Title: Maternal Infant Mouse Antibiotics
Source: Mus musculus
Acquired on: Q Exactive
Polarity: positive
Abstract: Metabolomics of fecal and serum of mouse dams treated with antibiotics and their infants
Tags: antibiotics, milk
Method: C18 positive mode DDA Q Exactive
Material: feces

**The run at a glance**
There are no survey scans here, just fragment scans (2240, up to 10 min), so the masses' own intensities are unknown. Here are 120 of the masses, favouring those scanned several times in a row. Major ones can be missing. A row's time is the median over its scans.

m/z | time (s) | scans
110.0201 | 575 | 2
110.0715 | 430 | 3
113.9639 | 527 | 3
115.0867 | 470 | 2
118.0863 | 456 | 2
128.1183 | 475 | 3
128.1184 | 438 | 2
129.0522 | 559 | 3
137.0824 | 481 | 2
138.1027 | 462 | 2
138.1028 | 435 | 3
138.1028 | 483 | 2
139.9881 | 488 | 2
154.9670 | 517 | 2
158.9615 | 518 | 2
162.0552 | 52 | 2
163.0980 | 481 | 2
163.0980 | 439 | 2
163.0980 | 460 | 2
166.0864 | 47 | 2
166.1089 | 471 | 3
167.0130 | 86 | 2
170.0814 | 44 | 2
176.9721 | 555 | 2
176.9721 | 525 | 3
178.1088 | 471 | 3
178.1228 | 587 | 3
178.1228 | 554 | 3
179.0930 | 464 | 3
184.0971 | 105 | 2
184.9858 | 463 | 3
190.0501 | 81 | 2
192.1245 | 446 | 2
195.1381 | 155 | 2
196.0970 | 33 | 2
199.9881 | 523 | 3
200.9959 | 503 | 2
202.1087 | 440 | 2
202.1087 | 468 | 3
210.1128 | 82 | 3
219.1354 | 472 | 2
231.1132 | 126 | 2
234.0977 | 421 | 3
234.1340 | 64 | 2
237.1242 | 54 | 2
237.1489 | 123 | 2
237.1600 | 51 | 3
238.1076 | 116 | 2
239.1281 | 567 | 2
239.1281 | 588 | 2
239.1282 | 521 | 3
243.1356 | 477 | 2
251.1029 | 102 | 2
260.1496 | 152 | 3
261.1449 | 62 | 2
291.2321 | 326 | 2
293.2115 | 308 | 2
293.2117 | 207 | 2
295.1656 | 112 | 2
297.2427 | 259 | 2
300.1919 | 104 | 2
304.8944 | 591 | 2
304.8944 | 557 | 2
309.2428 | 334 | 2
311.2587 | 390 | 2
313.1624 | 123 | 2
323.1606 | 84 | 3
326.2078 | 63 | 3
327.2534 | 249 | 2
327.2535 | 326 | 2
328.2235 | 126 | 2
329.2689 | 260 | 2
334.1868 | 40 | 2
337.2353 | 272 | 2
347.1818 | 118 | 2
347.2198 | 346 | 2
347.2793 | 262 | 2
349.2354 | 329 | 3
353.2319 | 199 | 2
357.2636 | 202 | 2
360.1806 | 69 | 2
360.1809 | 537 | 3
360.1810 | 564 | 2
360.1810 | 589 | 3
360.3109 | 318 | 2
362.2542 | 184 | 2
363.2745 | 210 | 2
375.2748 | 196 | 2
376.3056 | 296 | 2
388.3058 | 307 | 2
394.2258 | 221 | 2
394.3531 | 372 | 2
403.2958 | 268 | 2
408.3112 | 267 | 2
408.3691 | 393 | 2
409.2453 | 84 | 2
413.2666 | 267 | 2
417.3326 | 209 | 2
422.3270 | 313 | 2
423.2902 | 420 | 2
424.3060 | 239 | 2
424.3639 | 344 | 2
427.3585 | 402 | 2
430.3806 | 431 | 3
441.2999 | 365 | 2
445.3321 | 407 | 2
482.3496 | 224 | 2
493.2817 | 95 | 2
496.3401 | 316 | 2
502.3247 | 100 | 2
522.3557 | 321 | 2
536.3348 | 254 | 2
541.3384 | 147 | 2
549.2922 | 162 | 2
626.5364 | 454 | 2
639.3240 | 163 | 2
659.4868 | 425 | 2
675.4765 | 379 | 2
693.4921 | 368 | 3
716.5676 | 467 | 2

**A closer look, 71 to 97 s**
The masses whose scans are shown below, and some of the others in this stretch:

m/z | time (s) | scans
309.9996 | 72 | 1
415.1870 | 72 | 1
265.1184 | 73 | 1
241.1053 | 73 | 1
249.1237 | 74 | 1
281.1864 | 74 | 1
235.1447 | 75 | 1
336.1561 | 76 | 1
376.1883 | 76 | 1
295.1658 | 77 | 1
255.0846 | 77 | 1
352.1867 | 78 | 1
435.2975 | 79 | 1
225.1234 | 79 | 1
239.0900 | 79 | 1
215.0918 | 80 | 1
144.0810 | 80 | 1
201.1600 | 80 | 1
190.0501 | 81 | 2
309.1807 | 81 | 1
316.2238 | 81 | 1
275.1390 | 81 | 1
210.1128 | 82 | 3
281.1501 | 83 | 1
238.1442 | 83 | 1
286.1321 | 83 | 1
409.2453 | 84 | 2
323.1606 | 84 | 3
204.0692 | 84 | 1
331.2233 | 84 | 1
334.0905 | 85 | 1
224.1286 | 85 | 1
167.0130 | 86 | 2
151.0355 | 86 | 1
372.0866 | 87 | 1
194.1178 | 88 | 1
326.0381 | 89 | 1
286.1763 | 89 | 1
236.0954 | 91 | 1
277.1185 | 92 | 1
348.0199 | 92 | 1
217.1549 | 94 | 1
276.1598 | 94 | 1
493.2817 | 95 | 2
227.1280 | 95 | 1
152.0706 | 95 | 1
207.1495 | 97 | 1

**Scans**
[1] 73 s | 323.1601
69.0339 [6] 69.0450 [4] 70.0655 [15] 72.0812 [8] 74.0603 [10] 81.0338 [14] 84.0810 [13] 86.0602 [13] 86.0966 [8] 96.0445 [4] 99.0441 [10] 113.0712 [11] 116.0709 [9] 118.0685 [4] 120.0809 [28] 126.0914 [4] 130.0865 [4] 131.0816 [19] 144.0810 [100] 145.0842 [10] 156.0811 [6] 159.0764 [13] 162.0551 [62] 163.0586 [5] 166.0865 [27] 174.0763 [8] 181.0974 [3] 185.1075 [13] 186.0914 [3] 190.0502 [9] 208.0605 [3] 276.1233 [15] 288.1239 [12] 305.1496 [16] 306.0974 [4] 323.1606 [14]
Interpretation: Ion C16H23N2O5+, likely [M+H]+ of C16H22N2O5; structure open. Confidence 0.92.
Fragment ions: 69.0339 = C4H5O+ | 70.0655 = C4H8N+ | 72.0812 = C4H10N+ | 74.0603 = C3H8NO+ | 81.0338 = C5H5O+ | 84.0810 = C5H10N+ | 86.0602 = C4H8NO+ | 86.0966 = C5H12N+ | 99.0441 = C5H7O2+ | 113.0712 = C5H9N2O+ | 116.0709 = C5H10NO2+ | 120.0809 = C8H10N+ | 131.0816 = C5H11N2O2+ | 144.0810 = C10H10N+ | 156.0811 = C11H10N+ | 159.0764 = C6H11N2O3+ | 162.0551 = C9H8NO2+ | 166.0865 = C9H12NO2+ | 174.0763 = C7H12NO4+ | 185.1075 = C12H13N2+ | 190.0502 = C10H8NO3+ | 276.1233 = C15H18NO4+ | 288.1239 = C16H18NO4+ | 305.1496 = C16H21N2O4+ | 323.1606 = precursor

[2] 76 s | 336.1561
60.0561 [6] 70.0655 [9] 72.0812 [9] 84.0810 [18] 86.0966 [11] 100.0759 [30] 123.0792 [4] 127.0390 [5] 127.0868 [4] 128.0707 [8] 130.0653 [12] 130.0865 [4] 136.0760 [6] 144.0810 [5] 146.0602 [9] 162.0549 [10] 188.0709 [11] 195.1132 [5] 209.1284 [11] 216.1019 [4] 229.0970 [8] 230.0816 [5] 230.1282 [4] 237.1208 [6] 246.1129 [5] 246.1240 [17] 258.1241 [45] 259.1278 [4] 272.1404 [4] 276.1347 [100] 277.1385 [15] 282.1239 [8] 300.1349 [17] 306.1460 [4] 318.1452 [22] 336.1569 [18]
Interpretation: The ion is C16H22N3O5+. Confidence 0.93.
Fragment ions: 70.0655 = C4H8N+ | 72.0812 = C4H10N+ | 84.0810 = C5H10N+ | 86.0966 = C5H12N+ | 100.0759 = C5H10NO+ | 127.0390 = C6H7O3+ | 127.0868 = C6H11N2O+ | 128.0707 = C6H10NO2+ | 130.0653 = C9H8N+ | 130.0865 = C6H12NO2+ | 136.0760 = C8H10NO+ | 144.0810 = C10H10N+ | 146.0602 = C9H8NO+ | 162.0549 = C9H8NO2+ | 188.0709 = C11H10NO2+ | 195.1132 = C10H15N2O2+ | 209.1284 = C11H17N2O2+ | 216.1019 = C13H14NO2+ | 229.0970 = C13H13N2O2+ | 230.0816 = C13H12NO3+ | 230.1282 = C13H16N3O+ | 246.1129 = C14H16NO3+ | 246.1240 = C13H16N3O2+ | 258.1241 = C14H16N3O2+ | 276.1347 = C14H18N3O3+ | 282.1239 = C16H16N3O2+ | 300.1349 = C16H18N3O3+ | 306.1460 = C15H20N3O4+ | 318.1452 = C16H20N3O4+ | 336.1569 = precursor

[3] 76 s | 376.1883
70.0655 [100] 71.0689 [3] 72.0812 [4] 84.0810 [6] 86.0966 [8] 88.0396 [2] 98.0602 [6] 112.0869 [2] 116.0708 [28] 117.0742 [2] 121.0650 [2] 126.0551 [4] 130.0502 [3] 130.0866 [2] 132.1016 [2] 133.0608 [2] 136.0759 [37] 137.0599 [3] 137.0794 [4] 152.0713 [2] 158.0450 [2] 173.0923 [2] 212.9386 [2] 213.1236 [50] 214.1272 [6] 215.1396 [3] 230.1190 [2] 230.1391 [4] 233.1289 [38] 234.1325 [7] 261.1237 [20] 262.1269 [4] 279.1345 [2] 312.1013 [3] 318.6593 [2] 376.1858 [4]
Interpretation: Likely Tyr-Pro-Pro, NC(Cc1ccc(O)cc1)C(=O)N1CCCC1C(=O)N1CCCC1C(=O)O or a close isomer (C19H25N3O5, [M+H]+). Confidence 0.73.
Fragment ions: 70.0655 = C4H8N+ | 84.0810 = C5H10N+ | 86.0966 = C5H12N+ | 98.0602 = C5H8NO+ | 116.0708 = C5H10NO2+ | 126.0551 = C6H8NO2+ | 136.0759 = C8H10NO+ | 213.1236 = C10H17N2O3+ | 233.1289 = C13H17N2O2+ | 261.1237 = C14H17N2O3+ | 376.1858 = precursor

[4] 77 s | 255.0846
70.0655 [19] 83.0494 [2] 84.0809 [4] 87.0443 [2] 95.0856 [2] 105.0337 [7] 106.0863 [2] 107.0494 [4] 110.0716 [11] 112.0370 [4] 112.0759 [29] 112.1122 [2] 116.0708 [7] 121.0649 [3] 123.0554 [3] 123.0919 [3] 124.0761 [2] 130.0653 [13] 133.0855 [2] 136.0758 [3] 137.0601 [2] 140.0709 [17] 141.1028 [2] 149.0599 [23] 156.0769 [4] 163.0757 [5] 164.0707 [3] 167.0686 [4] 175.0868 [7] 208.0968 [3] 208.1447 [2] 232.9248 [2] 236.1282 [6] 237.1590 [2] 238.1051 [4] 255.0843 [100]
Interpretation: Low-mass fragments fit 156.0769 C6H10N3O2+, 136.0758 C8H10NO+, 130.0653 C9H8N+, 124.0761 C7H10NO+, 123.0919 C7H11N2+, 123.0554 C6H7N2O+, 121.0649 C8H9O+, 116.0708 C5H10NO2+, 112.0759 C6H10NO+, 110.0716 C5H8N3+, 107.0494 C7H7O+, 106.0863 C4H12NO2+, 95.0856 C7H11+, 87.0443 C4H7O2+, 84.0809 C5H10N+, 83.0494 C5H7O+, 70.0655 C4H8N+. Possible markers: 130.0653 (indole methylene), 110.0716 (histidine immonium), 70.0655 (proline immonium).

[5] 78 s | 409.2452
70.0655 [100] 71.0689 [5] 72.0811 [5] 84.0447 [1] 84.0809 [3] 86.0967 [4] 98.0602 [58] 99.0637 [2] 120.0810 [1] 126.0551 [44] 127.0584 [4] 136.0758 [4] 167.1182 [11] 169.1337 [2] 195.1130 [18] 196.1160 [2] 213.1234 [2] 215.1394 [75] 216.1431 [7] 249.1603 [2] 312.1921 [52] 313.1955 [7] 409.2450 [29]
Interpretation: Ion C20H33N4O5+, likely [M+H]+ of C20H32N4O5; structure open. Confidence 1.00. Likely class: Polypeptides.
Fragment ions: 70.0655 = C4H8N+ | 72.0811 = C4H10N+ | 98.0602 = C5H8NO+ | 126.0551 = C6H8NO2+ | 167.1182 = C9H15N2O+ | 195.1130 = C10H15N2O2+ | 215.1394 = C10H19N2O3+ | 312.1921 = C15H26N3O4+ | 409.2450 = precursor
Ranked candidates for C20H32N4O5 [M+H]+: CC(C)C(NC(=O)C1CCCN1C(=O)C1CCCN1C(=O)C1CCCN1)C(=O)O (in silico) (22%) | none of these (78%)

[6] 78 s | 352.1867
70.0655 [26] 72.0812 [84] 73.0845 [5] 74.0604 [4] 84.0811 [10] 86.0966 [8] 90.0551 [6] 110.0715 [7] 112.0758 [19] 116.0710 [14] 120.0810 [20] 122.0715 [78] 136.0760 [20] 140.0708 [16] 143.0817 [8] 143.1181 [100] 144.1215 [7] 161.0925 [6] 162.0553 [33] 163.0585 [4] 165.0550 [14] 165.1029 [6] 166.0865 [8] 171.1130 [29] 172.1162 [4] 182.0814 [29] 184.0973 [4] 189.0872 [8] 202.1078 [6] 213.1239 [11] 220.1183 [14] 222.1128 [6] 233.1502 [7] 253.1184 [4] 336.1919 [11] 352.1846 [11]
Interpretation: Ion C17H26N3O5+, likely [M+H]+ of C17H25N3O5; structure open. Confidence 0.93.
Fragment ions: 70.0655 = C4H8N+ | 72.0812 = C4H10N+ | 84.0811 = C5H10N+ | 86.0966 = C5H12N+ | 90.0551 = C3H8NO2+ | 110.0715 = C5H8N3+ | 112.0758 = C6H10NO+ | 116.0710 = C5H10NO2+ | 120.0810 = C8H10N+ | 122.0715 = C6H8N3+ | 136.0760 = C8H10NO+ | 140.0708 = C7H10NO2+ | 143.0817 = C6H11N2O2+ | 143.1181 = C7H15N2O+ | 161.0925 = C6H13N2O3+ | 162.0553 = C9H8NO2+ | 165.0550 = C9H9O3+ | 165.1029 = C9H13N2O+ | 166.0865 = C9H12NO2+ | 171.1130 = C8H15N2O2+ | 182.0814 = C9H12NO3+ | 184.0973 = C9H14NO3+ | 189.0872 = C7H13N2O4+ | 202.1078 = C9H16NO4+ | 213.1239 = C10H17N2O3+ | 220.1183 = C9H18NO5+ | 222.1128 = C12H16NO3+ | 233.1502 = C10H21N2O4+ | 253.1184 = C12H17N2O4+ | 352.1846 = precursor
Ranked candidates for C17H25N3O5 [M+H]+: Ala-Val-Tyr, CC(N)C(=O)NC(C(=O)NC(Cc1ccc(O)cc1)C(=O)O)C(C)C (51%) | Val-Ala-Tyr, CC(NC(=O)C(N)C(C)C)C(=O)NC(Cc1ccc(O)cc1)C(=O)O (10%) | Gly-Leu-Tyr, CC(C)CC(NC(=O)CN)C(=O)NC(Cc1ccc(O)cc1)C(=O)O (8%) | none of these (31%)

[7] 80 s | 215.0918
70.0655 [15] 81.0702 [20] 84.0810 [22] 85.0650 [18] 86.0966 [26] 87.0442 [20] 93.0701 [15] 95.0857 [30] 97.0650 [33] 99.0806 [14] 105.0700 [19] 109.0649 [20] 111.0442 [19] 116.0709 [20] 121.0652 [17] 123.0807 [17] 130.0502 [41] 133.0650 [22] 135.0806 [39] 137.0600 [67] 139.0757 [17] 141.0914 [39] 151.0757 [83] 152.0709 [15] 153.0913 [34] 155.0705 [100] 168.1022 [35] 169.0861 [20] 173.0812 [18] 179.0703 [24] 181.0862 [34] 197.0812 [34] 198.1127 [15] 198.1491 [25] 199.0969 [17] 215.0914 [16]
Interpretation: C10H15O5+ fits the precursor's mass; [M+H]+ of C10H14O5. Structure not assigned.
Fragment ions: 81.0702 = C6H9+ | 85.0650 = C5H9O+ | 87.0442 = C4H7O2+ | 93.0701 = C7H9+ | 95.0857 = C7H11+ | 97.0650 = C6H9O+ | 99.0806 = C6H11O+ | 105.0700 = C8H9+ | 109.0649 = C7H9O+ | 111.0442 = C6H7O2+ | 121.0652 = C8H9O+ | 123.0807 = C8H11O+ | 133.0650 = C9H9O+ | 135.0806 = C9H11O+ | 137.0600 = C8H9O2+ | 139.0757 = C8H11O2+ | 141.0914 = C8H13O2+ | 151.0757 = C9H11O2+ | 153.0913 = C9H13O2+ | 155.0705 = C8H11O3+ | 169.0861 = C9H13O3+ | 173.0812 = C8H13O4+ | 179.0703 = C10H11O3+ | 197.0812 = C10H13O4+ | 215.0914 = precursor

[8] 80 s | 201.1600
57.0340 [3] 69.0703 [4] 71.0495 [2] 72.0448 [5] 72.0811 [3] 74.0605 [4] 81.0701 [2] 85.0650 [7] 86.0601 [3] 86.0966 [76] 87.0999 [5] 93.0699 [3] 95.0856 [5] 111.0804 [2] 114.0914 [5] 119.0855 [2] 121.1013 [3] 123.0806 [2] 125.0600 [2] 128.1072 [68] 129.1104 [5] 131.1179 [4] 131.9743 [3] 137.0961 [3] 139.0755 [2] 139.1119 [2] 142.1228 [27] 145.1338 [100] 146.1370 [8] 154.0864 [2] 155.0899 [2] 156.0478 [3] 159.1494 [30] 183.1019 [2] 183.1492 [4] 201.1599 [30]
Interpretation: [M+H]+ of C10H20N2O2; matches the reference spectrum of CCC(=O)NCCCCCNC(C)=O.
Fragment ions: 57.0340 = C3H5O+ | 69.0703 = C5H9+ | 72.0448 = C3H6NO+ | 72.0811 = C4H10N+ | 74.0605 = C3H8NO+ | 86.0601 = C4H8NO+ | 86.0966 = C5H12N+ | 114.0914 = C6H12NO+ | 128.1072 = C7H14NO+ | 131.1179 = C6H15N2O+ | 142.1228 = C8H16NO+ | 145.1338 = C7H17N2O+ | 159.1494 = C8H19N2O+ | 183.1492 = C10H19N2O+ | 201.1599 = precursor

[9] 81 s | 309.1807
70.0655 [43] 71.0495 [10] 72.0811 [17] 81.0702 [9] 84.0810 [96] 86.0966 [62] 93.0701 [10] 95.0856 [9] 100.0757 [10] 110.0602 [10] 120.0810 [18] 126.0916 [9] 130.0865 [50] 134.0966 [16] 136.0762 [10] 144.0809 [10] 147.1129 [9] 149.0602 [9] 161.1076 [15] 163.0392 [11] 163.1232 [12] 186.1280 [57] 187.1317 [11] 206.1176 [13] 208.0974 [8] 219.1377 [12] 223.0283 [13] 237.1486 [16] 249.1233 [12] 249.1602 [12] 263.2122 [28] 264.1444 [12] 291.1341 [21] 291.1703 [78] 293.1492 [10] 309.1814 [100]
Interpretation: Tentative composition C16H25N2O4+. This scan alone may not settle the call. Confidence 0.52.
Fragment ions: 70.0655 = C4H8N+ | 71.0495 = C4H7O+ | 72.0811 = C4H10N+ | 81.0702 = C6H9+ | 84.0810 = C5H10N+ | 86.0966 = C5H12N+ | 93.0701 = C7H9+ | 95.0856 = C7H11+ | 100.0757 = C5H10NO+ | 110.0602 = C6H8NO+ | 120.0810 = C8H10N+ | 126.0916 = C7H12NO+ | 130.0865 = C6H12NO2+ | 134.0966 = C9H12N+ | 136.0762 = C8H10NO+ | 144.0809 = C10H10N+ | 147.1129 = C6H15N2O2+ | 149.0602 = C9H9O2+ | 161.1076 = C10H13N2+ | 163.0392 = C9H7O3+ | 163.1232 = C10H15N2+ | 186.1280 = C13H16N+ | 206.1176 = C12H16NO2+ | 208.0974 = C11H14NO3+ | 219.1377 = C14H19O2+ | 237.1486 = C14H21O3+ | 249.1233 = C13H17N2O3+ | 249.1602 = C14H21N2O2+ | 291.1703 = C16H23N2O3+ | 293.1492 = C15H21N2O4+ | 309.1814 = precursor

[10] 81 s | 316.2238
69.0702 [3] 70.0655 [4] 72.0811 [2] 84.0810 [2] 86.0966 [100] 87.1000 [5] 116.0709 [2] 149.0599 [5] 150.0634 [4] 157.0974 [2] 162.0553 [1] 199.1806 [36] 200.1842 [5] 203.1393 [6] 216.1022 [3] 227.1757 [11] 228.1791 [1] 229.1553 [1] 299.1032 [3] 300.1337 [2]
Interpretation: Ion C15H30N3O4+, likely [M+H]+ of C15H29N3O4; structure open. Confidence 0.98. Likely class: Polypeptides.
Fragment ions: 86.0966 = C5H12N+ | 149.0599 = C9H9O2+ | 199.1806 = C11H23N2O+ | 203.1393 = C9H19N2O3+ | 227.1757 = C12H23N2O2+
Ranked candidates for C15H29N3O4 [M+H]+: Ile-Ile-Ala, CCC(C)C(N)C(=O)NC(C(=O)NC(C)C(=O)O)C(C)CC (9%) | Leu-Leu-Ala, CC(C)CC(N)C(=O)NC(CC(C)C)C(=O)NC(C)C(=O)O (6%) | Ile-Leu-Ala, CCC(C)C(N)C(=O)NC(CC(C)C)C(=O)NC(C)C(=O)O (6%) | Leu-Ile-Ala, CCC(C)C(NC(=O)C(N)CC(C)C)C(=O)NC(C)C(=O)O (5%) | none of these (74%)

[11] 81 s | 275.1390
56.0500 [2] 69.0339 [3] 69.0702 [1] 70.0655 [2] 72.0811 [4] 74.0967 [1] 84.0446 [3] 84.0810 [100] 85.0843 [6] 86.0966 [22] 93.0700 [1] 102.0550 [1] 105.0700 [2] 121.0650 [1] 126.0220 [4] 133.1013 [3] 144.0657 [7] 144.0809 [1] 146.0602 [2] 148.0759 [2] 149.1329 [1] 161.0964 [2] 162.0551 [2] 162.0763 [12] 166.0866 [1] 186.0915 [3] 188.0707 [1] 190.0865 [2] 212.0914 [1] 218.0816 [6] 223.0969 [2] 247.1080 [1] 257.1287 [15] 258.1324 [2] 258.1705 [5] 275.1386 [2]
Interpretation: Ion C15H19N2O3+, likely [M+H]+ of C15H18N2O3; structure open. Confidence 0.79.
Fragment ions: 84.0810 = C5H10N+ | 86.0966 = C5H12N+ | 144.0657 = C6H10NO3+ | 218.0816 = C12H12NO3+ | 257.1287 = C15H17N2O2+ | 275.1386 = precursor

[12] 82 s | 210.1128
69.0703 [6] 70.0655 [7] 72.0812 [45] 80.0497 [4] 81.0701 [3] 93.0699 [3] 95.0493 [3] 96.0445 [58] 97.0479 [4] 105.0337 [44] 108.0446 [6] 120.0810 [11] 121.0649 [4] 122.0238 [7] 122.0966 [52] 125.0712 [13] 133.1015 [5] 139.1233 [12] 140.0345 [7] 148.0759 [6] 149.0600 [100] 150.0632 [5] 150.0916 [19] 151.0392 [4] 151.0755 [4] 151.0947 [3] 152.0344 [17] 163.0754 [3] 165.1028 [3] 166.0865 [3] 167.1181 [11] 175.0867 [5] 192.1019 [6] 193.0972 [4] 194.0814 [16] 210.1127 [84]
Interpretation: The ion is C11H16NO3+. Confidence 0.92.
Fragment ions: 69.0703 = C5H9+ | 70.0655 = C4H8N+ | 72.0812 = C4H10N+ | 96.0445 = C5H6NO+ | 105.0337 = C7H5O+ | 108.0446 = C6H6NO+ | 120.0810 = C8H10N+ | 122.0238 = C6H4NO2+ | 122.0966 = C8H12N+ | 140.0345 = C6H6NO3+ | 148.0759 = C9H10NO+ | 149.0600 = C9H9O2+ | 150.0916 = C9H12NO+ | 151.0755 = C9H11O2+ | 152.0344 = C7H6NO3+ | 192.1019 = C11H14NO2+ | 194.0814 = C10H12NO3+ | 210.1127 = precursor

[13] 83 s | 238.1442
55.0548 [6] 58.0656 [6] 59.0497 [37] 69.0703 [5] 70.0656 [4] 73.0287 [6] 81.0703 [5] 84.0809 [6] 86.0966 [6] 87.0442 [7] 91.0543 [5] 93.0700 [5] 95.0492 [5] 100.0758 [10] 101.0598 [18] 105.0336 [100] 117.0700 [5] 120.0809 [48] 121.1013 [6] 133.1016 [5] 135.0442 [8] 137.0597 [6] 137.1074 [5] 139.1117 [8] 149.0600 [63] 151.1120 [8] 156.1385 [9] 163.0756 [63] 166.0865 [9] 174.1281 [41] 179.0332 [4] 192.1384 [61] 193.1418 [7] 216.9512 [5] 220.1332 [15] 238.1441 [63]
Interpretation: The ion is C13H20NO3+. Confidence 0.97.
Fragment ions: 55.0548 = C4H7+ | 58.0656 = C3H8N+ | 59.0497 = C3H7O+ | 69.0703 = C5H9+ | 70.0656 = C4H8N+ | 73.0287 = C3H5O2+ | 81.0703 = C6H9+ | 84.0809 = C5H10N+ | 86.0966 = C5H12N+ | 87.0442 = C4H7O2+ | 91.0543 = C7H7+ | 93.0700 = C7H9+ | 95.0492 = C6H7O+ | 100.0758 = C5H10NO+ | 101.0598 = C5H9O2+ | 105.0336 = C7H5O+ | 117.0700 = C9H9+ | 120.0809 = C8H10N+ | 135.0442 = C8H7O2+ | 137.0597 = C8H9O2+ | 139.1117 = C9H15O+ | 149.0600 = C9H9O2+ | 151.1120 = C10H15O+ | 156.1385 = C9H18NO+ | 163.0756 = C10H11O2+ | 166.0865 = C9H12NO2+ | 174.1281 = C12H16N+ | 192.1384 = C12H18NO+ | 220.1332 = C13H18NO2+ | 238.1441 = precursor

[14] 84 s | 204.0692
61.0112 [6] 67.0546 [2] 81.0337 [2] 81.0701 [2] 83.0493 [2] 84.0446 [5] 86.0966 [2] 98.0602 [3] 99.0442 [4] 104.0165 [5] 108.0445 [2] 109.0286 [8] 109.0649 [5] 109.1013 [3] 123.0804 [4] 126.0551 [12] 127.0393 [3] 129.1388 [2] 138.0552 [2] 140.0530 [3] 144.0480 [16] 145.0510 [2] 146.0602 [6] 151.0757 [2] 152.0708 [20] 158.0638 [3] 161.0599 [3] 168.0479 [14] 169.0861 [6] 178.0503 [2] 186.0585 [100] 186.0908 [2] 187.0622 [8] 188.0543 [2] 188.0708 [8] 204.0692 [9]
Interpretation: The ion is C8H14NO3S+. Confidence 0.96.
Fragment ions: 61.0112 = C2H5S+ | 84.0446 = C4H6NO+ | 104.0165 = C3H6NOS+ | 109.0286 = C6H5O2+ | 109.0649 = C7H9O+ | 123.0804 = C8H11O+ | 126.0551 = C6H8NO2+ | 144.0480 = C6H10NOS+ | 152.0708 = C8H10NO2+ | 168.0479 = C8H10NOS+ | 186.0585 = C8H12NO2S+ | 204.0692 = precursor

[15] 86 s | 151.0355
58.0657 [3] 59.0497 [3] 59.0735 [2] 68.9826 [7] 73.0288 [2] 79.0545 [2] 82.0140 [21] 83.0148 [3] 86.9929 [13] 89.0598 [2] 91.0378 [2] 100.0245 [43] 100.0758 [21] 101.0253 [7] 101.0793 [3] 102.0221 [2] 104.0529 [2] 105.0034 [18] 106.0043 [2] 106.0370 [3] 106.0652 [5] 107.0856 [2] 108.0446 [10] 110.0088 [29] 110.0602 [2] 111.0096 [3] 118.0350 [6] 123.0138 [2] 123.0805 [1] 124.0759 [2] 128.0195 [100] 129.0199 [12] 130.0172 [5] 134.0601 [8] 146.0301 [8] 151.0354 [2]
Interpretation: Probably not a sample metabolite as such: magnesium adduct ion, MgC5H7N2O2+. Confidence 0.79.

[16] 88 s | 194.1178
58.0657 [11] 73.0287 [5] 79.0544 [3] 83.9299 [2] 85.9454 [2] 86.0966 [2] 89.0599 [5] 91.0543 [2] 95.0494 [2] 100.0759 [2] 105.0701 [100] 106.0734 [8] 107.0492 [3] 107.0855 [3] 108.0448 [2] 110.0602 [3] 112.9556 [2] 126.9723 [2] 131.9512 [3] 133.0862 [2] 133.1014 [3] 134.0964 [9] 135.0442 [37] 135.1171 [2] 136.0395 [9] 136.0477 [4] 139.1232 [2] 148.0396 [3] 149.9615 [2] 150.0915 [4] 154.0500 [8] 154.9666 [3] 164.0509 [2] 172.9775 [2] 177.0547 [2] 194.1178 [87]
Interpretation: The ion is C11H16NO2+. Confidence 1.00.
Fragment ions: 58.0657 = C3H8N+ | 73.0287 = C3H5O2+ | 105.0701 = C8H9+ | 134.0964 = C9H12N+ | 135.0442 = C8H7O2+ | 136.0395 = C7H6NO2+ | 194.1178 = precursor

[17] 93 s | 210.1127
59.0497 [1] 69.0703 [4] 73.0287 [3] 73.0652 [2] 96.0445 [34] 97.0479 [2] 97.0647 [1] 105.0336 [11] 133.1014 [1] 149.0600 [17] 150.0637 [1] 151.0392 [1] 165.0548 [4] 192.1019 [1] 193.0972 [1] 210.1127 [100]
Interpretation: The ion is C11H16NO3+. Confidence 0.96.
Fragment ions: 69.0703 = C5H9+ | 73.0287 = C3H5O2+ | 73.0652 = C4H9O+ | 96.0445 = C5H6NO+ | 105.0336 = C7H5O+ | 149.0600 = C9H9O2+ | 165.0548 = C9H9O3+ | 210.1127 = precursor

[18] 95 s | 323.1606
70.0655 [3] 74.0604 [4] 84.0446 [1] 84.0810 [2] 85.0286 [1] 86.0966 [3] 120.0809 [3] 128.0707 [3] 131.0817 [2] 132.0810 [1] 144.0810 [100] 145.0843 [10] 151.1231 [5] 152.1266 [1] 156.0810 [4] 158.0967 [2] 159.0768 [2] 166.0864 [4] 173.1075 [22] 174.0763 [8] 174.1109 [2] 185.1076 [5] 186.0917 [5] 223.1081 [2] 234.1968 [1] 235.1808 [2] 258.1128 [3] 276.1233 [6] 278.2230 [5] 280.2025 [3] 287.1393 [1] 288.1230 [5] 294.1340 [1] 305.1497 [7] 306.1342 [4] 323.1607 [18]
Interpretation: Ion C16H23N2O5+, likely [M+H]+ of C16H22N2O5; structure open. Confidence 1.00.
Fragment ions: 74.0604 = C3H8NO+ | 144.0810 = C10H10N+ | 151.1231 = C9H15N2+ | 173.1075 = C11H13N2+ | 174.0763 = C7H12NO4+ | 185.1076 = C12H13N2+ | 186.0917 = C12H12NO+ | 276.1233 = C15H18NO4+ | 288.1230 = C16H18NO4+ | 305.1497 = C16H21N2O4+ | 306.1342 = C16H20NO5+ | 323.1607 = precursor
Ranked candidates for C16H22N2O5 [M+H]+: NCCc1cn(C2OC(CO)C(O)C(O)C2O)c2ccccc12 (7%) | OCC1OC(NCCc2c[nH]c3ccccc23)C(O)C(O)C1O (in silico) (4%) | none of these (89%)

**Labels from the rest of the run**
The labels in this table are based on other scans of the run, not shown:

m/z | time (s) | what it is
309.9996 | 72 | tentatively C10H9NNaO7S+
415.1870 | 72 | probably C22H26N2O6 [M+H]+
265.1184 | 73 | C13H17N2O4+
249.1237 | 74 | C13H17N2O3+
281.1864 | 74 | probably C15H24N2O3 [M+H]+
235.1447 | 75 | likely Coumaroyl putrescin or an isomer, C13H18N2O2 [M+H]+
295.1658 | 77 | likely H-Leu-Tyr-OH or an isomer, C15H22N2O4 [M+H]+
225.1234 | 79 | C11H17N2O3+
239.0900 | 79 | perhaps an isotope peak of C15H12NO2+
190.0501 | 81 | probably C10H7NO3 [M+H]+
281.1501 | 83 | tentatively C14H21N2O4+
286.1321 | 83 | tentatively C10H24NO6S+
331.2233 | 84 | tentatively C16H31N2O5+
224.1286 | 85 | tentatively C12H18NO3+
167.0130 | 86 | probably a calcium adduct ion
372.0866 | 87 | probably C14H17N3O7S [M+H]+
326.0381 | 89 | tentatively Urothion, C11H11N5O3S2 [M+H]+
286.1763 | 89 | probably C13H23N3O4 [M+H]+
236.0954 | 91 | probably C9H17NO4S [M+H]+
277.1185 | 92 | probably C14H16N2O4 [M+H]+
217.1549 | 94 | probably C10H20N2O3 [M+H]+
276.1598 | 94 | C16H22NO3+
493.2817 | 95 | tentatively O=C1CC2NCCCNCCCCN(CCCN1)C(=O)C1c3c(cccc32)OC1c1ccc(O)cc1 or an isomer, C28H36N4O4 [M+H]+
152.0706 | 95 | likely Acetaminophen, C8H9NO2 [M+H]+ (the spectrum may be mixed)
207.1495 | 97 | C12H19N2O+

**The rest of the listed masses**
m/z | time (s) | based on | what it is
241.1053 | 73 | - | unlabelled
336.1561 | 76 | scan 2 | C16H22N3O5+
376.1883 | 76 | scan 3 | likely Tyr-Pro-Pro or an isomer, C19H25N3O5 [M+H]+
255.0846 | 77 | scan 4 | unlabelled
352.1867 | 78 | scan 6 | probably C17H25N3O5 [M+H]+
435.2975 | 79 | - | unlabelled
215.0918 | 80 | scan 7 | probably C10H14O5 [M+H]+
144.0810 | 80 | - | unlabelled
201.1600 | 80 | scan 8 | putatively CCC(=O)NCCCCCNC(C)=O, C10H20N2O2 [M+H]+
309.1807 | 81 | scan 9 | tentatively C16H25N2O4+
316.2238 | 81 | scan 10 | probably C15H29N3O4 [M+H]+
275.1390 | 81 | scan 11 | probably C15H18N2O3 [M+H]+
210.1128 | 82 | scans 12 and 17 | C11H16NO3+
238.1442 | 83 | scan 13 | C13H20NO3+
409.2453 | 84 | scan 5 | probably C20H32N4O5 [M+H]+
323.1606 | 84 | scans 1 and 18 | probably C16H22N2O5 [M+H]+
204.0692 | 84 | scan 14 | C8H14NO3S+
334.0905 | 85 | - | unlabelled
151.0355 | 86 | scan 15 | probably a magnesium adduct ion
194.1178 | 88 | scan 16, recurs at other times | C11H16NO2+ (perhaps background, or a peak's tail)
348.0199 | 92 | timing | probably [M+Na]+ of the molecule that gives 326.0381 (tentatively Urothion)
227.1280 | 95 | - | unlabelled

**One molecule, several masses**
- At 89 s, 2 masses probably come from one molecule, tentatively Urothion (C11H11N5O3S2): 326.0381 [M+H]+ and 348.0199 [M+Na]+.